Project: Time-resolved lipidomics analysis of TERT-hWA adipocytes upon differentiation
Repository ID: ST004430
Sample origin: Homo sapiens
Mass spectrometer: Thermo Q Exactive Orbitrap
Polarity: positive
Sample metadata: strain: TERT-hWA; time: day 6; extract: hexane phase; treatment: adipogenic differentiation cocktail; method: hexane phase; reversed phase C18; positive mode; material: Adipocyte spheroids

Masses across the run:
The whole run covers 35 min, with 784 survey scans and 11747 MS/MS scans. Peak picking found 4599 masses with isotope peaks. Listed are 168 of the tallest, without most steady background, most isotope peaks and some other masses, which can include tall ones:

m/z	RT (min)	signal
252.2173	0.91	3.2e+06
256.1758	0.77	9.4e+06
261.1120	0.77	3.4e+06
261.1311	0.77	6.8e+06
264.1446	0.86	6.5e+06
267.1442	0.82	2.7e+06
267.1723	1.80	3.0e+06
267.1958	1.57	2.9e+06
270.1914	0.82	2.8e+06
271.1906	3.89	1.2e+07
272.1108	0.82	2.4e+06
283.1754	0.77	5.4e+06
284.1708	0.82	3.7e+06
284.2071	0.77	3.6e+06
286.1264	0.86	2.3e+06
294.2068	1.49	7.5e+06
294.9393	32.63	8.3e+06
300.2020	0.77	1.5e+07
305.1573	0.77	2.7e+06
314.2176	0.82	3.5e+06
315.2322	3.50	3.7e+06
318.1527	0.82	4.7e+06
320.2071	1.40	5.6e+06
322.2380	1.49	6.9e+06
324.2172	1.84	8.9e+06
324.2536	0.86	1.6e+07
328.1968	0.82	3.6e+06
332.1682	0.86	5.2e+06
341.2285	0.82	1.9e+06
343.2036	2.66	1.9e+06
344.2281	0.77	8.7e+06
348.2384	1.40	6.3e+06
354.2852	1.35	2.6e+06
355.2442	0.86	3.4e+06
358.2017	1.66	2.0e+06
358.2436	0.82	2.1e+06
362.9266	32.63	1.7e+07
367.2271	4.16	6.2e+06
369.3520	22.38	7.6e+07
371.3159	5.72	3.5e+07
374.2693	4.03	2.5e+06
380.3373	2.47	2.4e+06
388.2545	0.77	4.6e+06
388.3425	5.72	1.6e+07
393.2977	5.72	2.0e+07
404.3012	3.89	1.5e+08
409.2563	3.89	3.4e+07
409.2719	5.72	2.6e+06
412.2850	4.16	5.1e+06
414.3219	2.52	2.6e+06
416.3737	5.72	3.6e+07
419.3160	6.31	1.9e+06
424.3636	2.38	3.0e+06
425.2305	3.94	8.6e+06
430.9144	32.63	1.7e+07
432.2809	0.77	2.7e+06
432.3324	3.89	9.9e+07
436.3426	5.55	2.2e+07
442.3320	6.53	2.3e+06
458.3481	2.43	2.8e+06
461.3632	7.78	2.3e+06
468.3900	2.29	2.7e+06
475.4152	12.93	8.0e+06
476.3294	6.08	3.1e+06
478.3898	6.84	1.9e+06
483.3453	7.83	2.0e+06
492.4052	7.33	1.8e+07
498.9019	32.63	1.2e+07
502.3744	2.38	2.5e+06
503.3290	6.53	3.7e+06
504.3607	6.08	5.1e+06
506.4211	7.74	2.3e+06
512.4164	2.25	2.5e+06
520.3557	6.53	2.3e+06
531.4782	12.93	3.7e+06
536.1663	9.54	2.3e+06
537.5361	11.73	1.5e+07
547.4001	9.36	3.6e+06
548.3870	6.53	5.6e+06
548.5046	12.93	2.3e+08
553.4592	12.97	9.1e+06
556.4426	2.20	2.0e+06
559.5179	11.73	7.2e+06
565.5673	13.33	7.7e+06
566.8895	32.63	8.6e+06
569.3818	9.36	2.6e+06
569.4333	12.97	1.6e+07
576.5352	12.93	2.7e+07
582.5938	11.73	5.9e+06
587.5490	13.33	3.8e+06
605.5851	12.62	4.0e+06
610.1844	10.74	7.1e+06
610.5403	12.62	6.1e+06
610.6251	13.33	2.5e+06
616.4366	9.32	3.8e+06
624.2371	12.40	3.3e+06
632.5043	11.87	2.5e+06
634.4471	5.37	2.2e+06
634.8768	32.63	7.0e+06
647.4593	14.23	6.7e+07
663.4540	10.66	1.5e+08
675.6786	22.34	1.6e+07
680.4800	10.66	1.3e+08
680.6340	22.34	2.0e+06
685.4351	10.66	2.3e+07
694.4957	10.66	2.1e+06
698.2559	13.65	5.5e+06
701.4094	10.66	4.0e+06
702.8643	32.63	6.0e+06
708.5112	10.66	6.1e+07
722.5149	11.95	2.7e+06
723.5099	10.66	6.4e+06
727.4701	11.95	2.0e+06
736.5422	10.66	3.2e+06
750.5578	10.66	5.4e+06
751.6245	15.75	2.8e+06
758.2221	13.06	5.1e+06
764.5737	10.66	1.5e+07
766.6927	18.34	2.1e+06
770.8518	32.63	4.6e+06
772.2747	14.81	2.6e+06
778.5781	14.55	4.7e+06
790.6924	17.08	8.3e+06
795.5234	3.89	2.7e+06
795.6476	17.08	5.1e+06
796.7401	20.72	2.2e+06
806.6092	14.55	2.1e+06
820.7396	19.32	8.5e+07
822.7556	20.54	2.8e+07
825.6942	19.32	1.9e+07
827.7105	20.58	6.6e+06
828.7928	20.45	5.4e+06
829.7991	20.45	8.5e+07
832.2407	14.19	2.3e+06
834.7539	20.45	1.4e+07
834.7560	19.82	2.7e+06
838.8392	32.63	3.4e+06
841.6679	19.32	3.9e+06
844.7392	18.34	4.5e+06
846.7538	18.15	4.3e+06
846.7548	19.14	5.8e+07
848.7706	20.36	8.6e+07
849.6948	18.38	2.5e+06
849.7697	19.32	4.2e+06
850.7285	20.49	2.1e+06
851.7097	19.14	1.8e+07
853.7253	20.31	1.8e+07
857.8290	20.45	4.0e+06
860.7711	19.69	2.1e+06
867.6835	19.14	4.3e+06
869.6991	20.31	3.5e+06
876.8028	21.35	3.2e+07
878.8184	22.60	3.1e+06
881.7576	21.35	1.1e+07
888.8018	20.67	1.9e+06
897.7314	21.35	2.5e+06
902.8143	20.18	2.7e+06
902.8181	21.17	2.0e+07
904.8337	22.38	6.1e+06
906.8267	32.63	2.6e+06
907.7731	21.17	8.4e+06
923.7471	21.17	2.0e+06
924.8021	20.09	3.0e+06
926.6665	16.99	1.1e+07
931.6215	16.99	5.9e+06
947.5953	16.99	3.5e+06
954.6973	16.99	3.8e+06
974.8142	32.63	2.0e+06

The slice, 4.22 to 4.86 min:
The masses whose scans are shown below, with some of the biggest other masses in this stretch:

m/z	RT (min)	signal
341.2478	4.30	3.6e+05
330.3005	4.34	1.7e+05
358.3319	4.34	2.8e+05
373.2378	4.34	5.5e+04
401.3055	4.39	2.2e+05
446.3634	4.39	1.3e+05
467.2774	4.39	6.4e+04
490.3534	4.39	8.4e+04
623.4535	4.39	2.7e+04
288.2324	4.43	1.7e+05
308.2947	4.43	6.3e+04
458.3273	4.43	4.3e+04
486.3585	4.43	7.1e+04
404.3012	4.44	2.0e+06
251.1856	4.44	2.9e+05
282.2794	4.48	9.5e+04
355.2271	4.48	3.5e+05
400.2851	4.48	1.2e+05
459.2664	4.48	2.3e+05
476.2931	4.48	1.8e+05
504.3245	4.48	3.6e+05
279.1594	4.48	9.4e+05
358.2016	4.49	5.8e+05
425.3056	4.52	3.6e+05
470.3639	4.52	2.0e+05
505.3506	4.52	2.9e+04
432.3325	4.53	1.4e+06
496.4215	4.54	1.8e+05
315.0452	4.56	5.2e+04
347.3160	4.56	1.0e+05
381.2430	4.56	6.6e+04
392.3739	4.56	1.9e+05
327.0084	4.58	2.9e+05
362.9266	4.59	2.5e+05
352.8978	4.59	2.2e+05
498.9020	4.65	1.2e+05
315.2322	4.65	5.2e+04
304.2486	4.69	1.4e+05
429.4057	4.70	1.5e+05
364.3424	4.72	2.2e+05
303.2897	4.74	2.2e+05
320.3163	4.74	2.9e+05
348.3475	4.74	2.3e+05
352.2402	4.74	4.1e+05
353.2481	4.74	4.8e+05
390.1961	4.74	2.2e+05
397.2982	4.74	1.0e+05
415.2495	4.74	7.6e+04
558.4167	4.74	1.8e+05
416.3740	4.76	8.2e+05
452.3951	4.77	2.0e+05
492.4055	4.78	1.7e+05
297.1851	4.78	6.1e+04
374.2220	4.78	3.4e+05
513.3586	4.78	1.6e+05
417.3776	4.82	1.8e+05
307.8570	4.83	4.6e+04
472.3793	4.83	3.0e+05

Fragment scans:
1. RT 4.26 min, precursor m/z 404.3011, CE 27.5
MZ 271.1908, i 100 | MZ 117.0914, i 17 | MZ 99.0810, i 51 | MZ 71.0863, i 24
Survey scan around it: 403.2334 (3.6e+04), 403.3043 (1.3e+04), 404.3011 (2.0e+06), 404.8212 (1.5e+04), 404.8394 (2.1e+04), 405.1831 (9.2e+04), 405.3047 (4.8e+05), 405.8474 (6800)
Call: The ion is C21H42NO6+.
Assigned peaks: 71.0863 C5H11+; 99.0810 C6H11O+; 117.0914 C6H13O2+; 271.1908 C15H27O4+

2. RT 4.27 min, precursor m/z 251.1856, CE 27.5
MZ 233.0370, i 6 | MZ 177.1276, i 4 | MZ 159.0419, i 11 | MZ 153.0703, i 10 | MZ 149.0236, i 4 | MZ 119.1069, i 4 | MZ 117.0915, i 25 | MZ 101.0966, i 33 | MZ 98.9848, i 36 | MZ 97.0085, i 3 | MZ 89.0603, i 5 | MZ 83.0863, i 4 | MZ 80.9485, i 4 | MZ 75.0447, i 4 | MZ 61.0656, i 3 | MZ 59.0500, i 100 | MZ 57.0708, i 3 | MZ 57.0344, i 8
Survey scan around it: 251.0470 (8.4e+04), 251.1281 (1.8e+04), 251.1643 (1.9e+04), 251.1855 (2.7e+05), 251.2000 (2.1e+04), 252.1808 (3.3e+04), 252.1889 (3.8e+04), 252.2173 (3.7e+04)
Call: Ion C12H27O5+, likely [M+H]+ of C12H26O5; structure open.
Assigned peaks: 57.0344 C3H5O+; 59.0500 C3H7O+; 89.0603 C4H9O2+; 101.0966 C6H13O+; 117.0915 C6H13O2+
Candidates for C12H26O5 [M+H]+, with the chance of each: Tetrapropylene glycol, CC(O)COC(C)COC(C)COC(C)CO 0.31; 1-[2-[2-(2-hydroxypropoxy)propoxy]propoxy]propan-2-ol, CC(O)COCC(C)OCC(C)OCC(C)O 0.06; 3-[3-[3-(3-hydroxypropoxy)propoxy]propoxy]propan-1-ol, OCCCOCCCOCCCOCCCO 0.05; CC(O)COC(C)COCC(C)OCC(C)O 0.03; other 0.55

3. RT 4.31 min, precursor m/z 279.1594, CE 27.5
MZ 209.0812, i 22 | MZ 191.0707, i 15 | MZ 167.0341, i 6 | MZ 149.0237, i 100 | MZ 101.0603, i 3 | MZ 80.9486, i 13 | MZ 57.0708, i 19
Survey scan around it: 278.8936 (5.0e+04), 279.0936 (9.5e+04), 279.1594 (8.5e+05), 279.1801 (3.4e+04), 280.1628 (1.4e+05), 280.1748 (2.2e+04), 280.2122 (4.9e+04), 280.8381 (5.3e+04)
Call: Ion C16H23O4+, likely [M+H]+ of C16H22O4; structure open. Class: Benzene and substituted derivatives.
Assigned peaks: 57.0708 C4H9+; 149.0237 C8H5O3+; 167.0341 C8H7O4+; 191.0707 C11H11O3+ (C5H12O lost); 209.0812 C11H13O4+ (C5H10 lost)
Candidates for C16H22O4 [M+H]+, with the chance of each: 2-O-pentan-2-yl 1-O-propyl benzene-1,2-dicarboxylate, CCCOC(=O)c1ccccc1C(=O)OC(C)CCC 0.06; Dibutyl phthalate, CCCCOC(=O)c1ccccc1C(=O)OCCCC 0.04; Diisobutyl phthalate, CC(C)COC(=O)c1ccccc1C(=O)OCC(C)C 0.03; other 0.87

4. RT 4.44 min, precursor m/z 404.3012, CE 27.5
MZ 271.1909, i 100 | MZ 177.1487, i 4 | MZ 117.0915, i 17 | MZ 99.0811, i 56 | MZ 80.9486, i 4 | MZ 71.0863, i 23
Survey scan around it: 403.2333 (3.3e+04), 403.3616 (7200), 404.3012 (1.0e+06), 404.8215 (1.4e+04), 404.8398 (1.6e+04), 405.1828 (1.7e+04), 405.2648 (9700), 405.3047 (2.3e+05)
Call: The ion is C21H42NO6+.
Assigned peaks: 71.0863 C5H11+; 99.0811 C6H11O+; 117.0915 C6H13O2+; 271.1909 C15H27O4+

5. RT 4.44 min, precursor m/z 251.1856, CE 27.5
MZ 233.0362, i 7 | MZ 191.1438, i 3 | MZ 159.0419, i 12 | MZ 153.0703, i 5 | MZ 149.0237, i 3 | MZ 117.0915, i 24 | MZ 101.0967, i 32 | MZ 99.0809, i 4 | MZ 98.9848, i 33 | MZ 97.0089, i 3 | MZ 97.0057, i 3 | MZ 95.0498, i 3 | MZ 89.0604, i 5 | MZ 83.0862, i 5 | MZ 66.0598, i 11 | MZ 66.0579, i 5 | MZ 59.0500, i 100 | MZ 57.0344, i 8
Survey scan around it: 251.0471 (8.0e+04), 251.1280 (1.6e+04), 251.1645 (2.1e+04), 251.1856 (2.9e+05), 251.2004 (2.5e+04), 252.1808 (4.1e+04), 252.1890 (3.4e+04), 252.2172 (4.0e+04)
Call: Ion C12H27O5+, likely [M+H]+ of C12H26O5; structure open. Class: Organooxygen compounds.
Assigned peaks: 57.0344 C3H5O+; 59.0500 C3H7O+; 83.0862 C6H11+; 89.0604 C4H9O2+; 101.0967 C6H13O+; 117.0915 C6H13O2+
Candidates for C12H26O5 [M+H]+, with the chance of each: Tetrapropylene glycol, CC(O)COC(C)COC(C)COC(C)CO 0.31; 1-[2-[2-(2-hydroxypropoxy)propoxy]propoxy]propan-2-ol, CC(O)COCC(C)OCC(C)OCC(C)O 0.06; 3-[3-[3-(3-hydroxypropoxy)propoxy]propoxy]propan-1-ol, OCCCOCCCOCCCOCCCO 0.05; CC(O)COC(C)COCC(C)OCC(C)O 0.03; other 0.55

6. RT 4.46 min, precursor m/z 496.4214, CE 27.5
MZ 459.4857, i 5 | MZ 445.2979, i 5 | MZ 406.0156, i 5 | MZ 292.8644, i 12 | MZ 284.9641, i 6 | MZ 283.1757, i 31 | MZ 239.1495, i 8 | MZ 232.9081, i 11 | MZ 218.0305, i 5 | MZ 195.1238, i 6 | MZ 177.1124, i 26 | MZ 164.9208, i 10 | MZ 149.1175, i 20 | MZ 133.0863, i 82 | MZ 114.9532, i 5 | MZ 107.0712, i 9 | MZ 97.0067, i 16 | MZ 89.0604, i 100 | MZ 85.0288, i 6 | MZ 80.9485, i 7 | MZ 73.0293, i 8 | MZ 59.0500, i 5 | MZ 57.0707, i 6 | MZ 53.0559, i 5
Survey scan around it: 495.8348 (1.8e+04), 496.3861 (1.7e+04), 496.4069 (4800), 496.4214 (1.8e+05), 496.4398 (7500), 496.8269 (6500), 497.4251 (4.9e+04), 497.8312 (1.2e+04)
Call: Ion C26H58NO7+, likely [M+NH4]+ of C26H54O7; structure open.
Assigned peaks: 57.0707 C4H9+; 59.0500 C3H7O+; 73.0293 C3H5O2+; 85.0288 C4H5O2+; 107.0712 C4H11O3+; 149.1175 C7H17O3+; 195.1238 C8H19O5+; 239.1495 C10H23O6+; 283.1757 C12H27O7+

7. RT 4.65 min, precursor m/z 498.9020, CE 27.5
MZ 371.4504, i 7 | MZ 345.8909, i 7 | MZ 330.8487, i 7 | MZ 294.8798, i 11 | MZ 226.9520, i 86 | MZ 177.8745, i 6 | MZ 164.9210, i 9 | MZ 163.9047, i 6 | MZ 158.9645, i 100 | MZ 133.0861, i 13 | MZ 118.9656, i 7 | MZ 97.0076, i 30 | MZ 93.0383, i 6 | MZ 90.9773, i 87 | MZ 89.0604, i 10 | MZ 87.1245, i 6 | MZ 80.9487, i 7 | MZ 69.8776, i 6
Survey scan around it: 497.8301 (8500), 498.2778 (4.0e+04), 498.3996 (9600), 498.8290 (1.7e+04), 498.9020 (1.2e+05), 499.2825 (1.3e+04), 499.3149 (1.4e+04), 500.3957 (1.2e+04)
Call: Likely salt cluster ion.

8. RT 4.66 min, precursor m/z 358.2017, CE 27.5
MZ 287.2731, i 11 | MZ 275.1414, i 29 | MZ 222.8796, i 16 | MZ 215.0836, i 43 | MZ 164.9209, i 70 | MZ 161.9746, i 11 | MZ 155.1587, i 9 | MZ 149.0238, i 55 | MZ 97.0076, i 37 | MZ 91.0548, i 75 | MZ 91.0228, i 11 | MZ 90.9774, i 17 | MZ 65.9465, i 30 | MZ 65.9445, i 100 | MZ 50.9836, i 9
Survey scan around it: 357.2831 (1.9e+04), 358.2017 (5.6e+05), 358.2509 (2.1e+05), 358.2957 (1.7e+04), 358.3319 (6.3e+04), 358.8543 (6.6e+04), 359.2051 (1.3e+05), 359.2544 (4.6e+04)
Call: Ion formula probably C21H28NO4+. The call may need more than this one scan. Much of the strong signal is not assigned to this ion.

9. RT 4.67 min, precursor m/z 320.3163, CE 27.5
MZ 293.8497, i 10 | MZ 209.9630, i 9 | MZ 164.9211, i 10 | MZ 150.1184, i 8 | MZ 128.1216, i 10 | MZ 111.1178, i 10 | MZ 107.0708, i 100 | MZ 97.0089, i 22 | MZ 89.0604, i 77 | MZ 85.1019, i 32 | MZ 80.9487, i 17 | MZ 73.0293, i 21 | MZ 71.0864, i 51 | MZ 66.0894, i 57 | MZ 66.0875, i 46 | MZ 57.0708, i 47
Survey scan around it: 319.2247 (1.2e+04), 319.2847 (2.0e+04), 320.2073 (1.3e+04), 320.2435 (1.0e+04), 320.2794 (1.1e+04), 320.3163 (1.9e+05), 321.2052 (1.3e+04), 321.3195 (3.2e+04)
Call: [M+NH4]+ of C18H38O3; a weak lead is 2-(2-tetradecoxyethoxy)ethanol, CCCCCCCCCCCCCCOCCOCCO or something close to it.
Assigned peaks: 57.0708 C4H9+; 71.0864 C5H11+; 73.0293 C3H5O2+; 85.1019 C6H13+; 107.0708 C4H11O3+; 111.1178 C8H15+

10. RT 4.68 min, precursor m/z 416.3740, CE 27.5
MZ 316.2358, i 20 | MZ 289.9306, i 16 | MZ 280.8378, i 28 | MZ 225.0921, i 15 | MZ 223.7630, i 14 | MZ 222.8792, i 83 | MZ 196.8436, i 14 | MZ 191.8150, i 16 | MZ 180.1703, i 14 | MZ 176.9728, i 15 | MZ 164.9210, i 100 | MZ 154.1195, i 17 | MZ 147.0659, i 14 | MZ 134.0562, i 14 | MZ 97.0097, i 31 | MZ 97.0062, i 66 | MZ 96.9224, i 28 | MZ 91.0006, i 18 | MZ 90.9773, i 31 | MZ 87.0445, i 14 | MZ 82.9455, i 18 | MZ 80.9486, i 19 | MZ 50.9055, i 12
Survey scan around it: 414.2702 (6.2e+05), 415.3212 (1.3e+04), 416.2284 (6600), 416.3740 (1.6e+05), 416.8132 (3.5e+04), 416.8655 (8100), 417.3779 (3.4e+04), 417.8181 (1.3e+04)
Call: Ion formula probably C24H50NO4+. This scan alone may not settle the call. Much of the strong signal is not assigned to this ion.

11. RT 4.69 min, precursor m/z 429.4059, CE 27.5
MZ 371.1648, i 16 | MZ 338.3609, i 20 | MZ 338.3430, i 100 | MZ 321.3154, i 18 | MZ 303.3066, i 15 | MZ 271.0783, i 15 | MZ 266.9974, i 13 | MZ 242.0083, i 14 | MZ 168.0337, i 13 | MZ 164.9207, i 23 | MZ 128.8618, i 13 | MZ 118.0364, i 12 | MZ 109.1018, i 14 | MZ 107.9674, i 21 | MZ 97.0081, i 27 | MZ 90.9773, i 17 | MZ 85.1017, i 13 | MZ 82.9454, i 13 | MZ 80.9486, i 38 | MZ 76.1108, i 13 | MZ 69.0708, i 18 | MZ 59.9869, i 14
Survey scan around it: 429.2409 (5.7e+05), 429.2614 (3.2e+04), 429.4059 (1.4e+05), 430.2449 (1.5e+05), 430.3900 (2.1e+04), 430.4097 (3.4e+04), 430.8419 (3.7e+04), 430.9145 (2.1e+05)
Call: Ion formula probably C25H53N2O3+. The spectrum may be mixed.

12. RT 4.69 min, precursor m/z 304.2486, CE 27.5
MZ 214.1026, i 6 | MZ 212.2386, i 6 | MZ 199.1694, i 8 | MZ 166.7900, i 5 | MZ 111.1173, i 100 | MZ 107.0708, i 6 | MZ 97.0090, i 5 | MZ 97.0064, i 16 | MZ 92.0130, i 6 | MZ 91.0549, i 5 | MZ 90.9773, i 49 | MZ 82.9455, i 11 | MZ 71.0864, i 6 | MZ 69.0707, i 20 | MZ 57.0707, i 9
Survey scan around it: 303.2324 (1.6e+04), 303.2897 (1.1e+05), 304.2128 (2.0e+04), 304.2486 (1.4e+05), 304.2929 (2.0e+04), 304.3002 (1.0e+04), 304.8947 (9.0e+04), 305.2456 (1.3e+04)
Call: Likely 2,2,4-Trimethyl-1,3-pentadienol diisobutyrate, CC(C)C(=O)OCC(C)(C)C(OC(=O)C(C)C)C(C)C (C16H30O4, [M+NH4]+). Class: Carboxylic acids and derivatives.
Assigned peaks: 57.0707 C4H9+; 69.0707 C5H9+; 71.0864 C5H11+; 91.0549 C7H7+; 107.0708 C4H11O3+; 111.1173 C8H15+; 199.1694 C12H23O2+; 212.2386 C14H30N+ (C2H4O4 lost)
Candidates for C16H30O4 [M+NH4]+, with the chance of each: 2,2,4-Trimethyl-1,3-pentadienol diisobutyrate, CC(C)C(=O)OCC(C)(C)C(OC(=O)C(C)C)C(C)C 0.83; (3-butanoyloxy-2,2,4-trimethylpentyl) butanoate, CCCC(=O)OCC(C)(C)C(OC(=O)CCC)C(C)C 0.04; other 0.13

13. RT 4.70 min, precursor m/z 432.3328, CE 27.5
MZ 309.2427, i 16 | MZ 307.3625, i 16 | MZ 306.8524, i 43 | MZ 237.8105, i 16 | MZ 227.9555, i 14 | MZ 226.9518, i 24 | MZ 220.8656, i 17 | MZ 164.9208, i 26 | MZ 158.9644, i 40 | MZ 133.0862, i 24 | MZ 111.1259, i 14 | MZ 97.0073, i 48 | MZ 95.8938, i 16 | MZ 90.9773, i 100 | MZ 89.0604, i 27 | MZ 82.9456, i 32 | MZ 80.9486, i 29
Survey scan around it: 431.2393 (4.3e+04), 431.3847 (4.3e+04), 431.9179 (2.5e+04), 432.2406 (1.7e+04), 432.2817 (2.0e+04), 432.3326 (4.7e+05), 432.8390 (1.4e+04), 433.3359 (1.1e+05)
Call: Ion formula probably C23H46NO6+. The call may need more than this one scan. Much of the strong signal is not assigned to this ion.

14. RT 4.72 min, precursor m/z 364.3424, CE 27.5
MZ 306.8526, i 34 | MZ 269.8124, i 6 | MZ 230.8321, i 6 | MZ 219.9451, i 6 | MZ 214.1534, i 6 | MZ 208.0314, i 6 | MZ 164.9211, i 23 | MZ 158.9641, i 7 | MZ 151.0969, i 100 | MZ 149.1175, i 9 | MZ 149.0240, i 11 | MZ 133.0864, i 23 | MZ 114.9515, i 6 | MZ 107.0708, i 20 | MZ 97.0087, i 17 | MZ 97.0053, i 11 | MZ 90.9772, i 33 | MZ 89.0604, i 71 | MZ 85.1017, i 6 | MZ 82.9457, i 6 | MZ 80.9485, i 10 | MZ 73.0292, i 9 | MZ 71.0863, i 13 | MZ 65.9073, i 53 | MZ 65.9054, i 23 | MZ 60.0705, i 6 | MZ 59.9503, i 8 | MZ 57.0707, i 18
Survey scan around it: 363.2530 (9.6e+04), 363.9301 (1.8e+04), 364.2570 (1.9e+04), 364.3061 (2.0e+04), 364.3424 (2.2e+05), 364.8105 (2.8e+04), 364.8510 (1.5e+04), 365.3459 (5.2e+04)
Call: [M+NH4]+ of C20H42O4; a weak lead is 2-[2-(2-tetradecoxyethoxy)ethoxy]ethanol, CCCCCCCCCCCCCCOCCOCCOCCO or something close to it.
Assigned peaks: 57.0707 C4H9+; 71.0863 C5H11+; 73.0292 C3H5O2+; 85.1017 C6H13+; 107.0708 C4H11O3+; 149.1175 C7H17O3+; 151.0969 C6H15O4+

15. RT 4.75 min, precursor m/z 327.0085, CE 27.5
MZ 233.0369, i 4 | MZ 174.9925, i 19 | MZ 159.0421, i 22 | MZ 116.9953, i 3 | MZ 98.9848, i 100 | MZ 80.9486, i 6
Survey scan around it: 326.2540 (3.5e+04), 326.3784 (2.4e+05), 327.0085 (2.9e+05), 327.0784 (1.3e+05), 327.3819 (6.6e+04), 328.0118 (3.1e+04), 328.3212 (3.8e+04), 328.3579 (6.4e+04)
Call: Ion formula probably C9H19Cl3O4P+.

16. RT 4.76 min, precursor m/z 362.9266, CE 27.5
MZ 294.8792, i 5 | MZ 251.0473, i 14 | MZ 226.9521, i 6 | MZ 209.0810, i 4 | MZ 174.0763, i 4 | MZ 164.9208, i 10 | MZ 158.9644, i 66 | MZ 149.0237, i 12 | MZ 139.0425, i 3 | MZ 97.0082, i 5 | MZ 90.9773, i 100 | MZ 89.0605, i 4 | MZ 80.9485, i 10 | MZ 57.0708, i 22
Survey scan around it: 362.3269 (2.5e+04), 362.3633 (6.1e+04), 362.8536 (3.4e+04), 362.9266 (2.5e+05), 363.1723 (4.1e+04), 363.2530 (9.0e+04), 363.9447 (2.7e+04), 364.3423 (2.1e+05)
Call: Likely salt cluster ion.

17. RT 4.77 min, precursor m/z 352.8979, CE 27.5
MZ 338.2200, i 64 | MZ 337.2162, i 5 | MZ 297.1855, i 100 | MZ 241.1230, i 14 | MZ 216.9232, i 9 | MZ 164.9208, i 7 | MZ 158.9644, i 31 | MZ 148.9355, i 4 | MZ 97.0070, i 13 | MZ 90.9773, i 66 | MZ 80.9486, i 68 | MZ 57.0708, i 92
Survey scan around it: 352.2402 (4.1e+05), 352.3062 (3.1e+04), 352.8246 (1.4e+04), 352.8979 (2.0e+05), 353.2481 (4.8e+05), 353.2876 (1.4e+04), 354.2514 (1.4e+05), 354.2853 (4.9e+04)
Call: Likely inorganic or metal-containing ion. This scan alone may not settle the call. The spectrum may be mixed.

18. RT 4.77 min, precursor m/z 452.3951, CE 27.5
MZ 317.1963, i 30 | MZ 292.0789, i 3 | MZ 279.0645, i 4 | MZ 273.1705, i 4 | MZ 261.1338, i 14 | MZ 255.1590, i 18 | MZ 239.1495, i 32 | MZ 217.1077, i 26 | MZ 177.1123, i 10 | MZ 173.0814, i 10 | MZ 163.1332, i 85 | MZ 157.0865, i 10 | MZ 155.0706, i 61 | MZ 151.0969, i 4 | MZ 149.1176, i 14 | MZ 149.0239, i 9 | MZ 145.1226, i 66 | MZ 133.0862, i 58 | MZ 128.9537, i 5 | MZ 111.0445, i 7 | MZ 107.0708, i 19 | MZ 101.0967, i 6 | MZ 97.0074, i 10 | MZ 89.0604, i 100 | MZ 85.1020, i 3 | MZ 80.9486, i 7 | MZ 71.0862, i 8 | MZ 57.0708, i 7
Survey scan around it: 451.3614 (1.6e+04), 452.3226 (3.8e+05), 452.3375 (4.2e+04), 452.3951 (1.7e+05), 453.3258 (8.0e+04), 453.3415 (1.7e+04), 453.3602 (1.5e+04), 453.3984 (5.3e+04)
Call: Ion C24H54NO6+, likely [M+NH4]+ of C24H50O6; structure open. The spectrum may be mixed.
Assigned peaks: 57.0708 C4H9+; 71.0862 C5H11+; 101.0967 C6H13O+; 107.0708 C4H11O3+; 111.0445 C6H7O2+; 145.1226 C8H17O2+; 149.1176 C7H17O3+; 151.0969 C6H15O4+; 155.0706 C8H11O3+; 157.0865 C8H13O3+; 163.1332 C8H19O3+; 173.0814 C8H13O4+; 239.1495 C10H23O6+
Candidates for C24H50O6 [M+NH4]+, with the chance of each: CCCCCCCCCCCCCCOCCOCCOCCOCCOCCO 0.19; CCCCCCCCCCOCCOCCOCCOCCOCCOCCCC 0.09; other 0.72

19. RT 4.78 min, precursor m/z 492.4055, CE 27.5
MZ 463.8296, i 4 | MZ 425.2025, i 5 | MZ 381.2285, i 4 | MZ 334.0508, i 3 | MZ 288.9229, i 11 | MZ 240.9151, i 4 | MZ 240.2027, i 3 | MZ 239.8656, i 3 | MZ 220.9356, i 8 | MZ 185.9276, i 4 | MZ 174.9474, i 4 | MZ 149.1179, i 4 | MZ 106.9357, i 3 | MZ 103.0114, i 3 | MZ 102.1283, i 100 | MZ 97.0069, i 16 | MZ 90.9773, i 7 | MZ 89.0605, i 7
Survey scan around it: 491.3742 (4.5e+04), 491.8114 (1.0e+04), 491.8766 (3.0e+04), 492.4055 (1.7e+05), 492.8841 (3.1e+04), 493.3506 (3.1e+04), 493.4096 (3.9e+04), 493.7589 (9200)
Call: Ion formula probably C30H54NO4+.
Assigned peaks: 102.1283 C6H16N+; 149.1179 C7H17O3+

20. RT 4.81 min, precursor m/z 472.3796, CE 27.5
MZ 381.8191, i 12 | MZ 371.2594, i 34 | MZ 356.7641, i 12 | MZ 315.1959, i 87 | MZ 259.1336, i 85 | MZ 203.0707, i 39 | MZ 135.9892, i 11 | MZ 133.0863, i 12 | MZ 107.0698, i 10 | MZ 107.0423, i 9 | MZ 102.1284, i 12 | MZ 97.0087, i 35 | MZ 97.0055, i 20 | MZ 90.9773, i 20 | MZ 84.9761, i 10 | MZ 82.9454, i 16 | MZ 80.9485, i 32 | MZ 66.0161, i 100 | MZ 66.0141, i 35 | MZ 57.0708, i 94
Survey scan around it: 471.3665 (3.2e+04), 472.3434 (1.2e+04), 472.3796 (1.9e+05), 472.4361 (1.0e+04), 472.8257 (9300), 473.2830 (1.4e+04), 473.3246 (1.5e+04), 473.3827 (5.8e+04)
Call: Ion formula probably C30H50NO3+.
Assigned peaks: 57.0708 C4H9+; 102.1284 C6H16N+; 107.0698 C4H11O3+; 203.0707 C12H11O3+; 259.1336 C16H19O3+; 315.1959 C20H27O3+; 371.2594 C24H35O3+

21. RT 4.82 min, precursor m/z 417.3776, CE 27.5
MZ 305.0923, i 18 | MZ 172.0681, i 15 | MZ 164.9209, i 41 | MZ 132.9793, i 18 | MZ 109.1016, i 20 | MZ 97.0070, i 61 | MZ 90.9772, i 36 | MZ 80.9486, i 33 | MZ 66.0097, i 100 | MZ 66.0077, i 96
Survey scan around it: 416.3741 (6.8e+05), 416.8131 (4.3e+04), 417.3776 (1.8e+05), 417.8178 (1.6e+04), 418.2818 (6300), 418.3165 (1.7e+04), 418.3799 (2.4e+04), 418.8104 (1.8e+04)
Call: Ion formula probably C24H50NO4+. The selected precursor is its M+1 isotope peak.

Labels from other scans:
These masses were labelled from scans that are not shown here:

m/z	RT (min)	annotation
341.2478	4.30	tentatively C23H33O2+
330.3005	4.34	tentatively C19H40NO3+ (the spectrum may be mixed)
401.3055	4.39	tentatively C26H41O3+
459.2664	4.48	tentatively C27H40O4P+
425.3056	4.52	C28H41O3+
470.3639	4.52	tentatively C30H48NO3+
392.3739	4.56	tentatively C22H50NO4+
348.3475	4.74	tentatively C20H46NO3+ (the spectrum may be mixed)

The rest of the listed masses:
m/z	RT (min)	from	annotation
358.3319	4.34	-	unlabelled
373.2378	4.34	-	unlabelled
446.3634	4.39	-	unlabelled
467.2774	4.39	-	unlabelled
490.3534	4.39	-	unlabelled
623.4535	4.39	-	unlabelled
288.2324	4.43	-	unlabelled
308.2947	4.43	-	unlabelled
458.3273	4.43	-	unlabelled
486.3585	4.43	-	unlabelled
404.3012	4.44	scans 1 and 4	C21H42NO6+
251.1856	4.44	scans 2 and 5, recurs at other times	probably C12H26O5 [M+H]+ (perhaps background, or a peak's tail)
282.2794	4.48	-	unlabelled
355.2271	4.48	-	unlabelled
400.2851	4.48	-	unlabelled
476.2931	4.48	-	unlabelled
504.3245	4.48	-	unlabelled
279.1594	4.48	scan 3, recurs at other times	probably C16H22O4 [M+H]+ (perhaps background, or a peak's tail)
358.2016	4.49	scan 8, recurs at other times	tentatively C21H28NO4+ (the spectrum may be mixed) (perhaps background, or a peak's tail)
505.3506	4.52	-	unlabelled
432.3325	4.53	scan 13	tentatively C23H46NO6+ (the spectrum may be mixed)
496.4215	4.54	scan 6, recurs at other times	probably C26H54O7 [M+NH4]+ (perhaps background, or a peak's tail)
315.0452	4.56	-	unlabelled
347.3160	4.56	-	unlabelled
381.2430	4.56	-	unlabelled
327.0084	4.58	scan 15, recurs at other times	tentatively C9H19Cl3O4P+ (perhaps background, or a peak's tail)
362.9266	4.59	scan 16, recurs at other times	probably a salt cluster ion (perhaps background, or a peak's tail)
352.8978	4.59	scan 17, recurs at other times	probably an inorganic or metal-containing ion (perhaps background, or a peak's tail)
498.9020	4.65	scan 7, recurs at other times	probably a salt cluster ion (perhaps background, or a peak's tail)
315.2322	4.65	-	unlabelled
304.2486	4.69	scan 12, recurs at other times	likely 2,2,4-Trimethyl-1,3-pentadienol diisobutyrate, C16H30O4 [M+NH4]+, usually a lab contaminant (perhaps background, or a peak's tail)
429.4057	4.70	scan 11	tentatively C25H53N2O3+ (the spectrum may be mixed)
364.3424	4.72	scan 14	tentatively 2-[2-(2-tetradecoxyethoxy)ethoxy]ethanol or an isomer, C20H42O4 [M+NH4]+, usually a lab contaminant
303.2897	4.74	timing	probably [M+H]+ of the molecule that gives 320.3163 (tentatively 2-(2-tetradecoxyethoxy)ethanol or an isomer), usually a lab contaminant
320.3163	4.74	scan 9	tentatively 2-(2-tetradecoxyethoxy)ethanol or an isomer, C18H38O3 [M+NH4]+, usually a lab contaminant
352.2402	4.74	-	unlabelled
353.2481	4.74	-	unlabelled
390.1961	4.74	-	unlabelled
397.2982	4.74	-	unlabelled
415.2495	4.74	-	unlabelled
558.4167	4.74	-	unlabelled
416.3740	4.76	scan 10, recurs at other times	tentatively C24H50NO4+ (the spectrum may be mixed) (perhaps background, or a peak's tail)
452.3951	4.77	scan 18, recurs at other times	probably C24H50O6 [M+NH4]+ (the spectrum may be mixed) (perhaps background, or a peak's tail)
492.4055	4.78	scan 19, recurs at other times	tentatively C30H54NO4+ (perhaps background, or a peak's tail)
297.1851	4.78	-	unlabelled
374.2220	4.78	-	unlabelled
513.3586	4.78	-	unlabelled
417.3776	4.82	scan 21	perhaps an isotope peak of C24H50NO4+
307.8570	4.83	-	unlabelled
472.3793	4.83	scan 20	tentatively C30H50NO3+

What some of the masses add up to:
- At 4.74 min, 2 masses probably come from one molecule, tentatively 2-(2-tetradecoxyethoxy)ethanol or an isomer (C18H38O3), usually a lab contaminant: 320.3163 [M+NH4]+ and 303.2897 [M+H]+.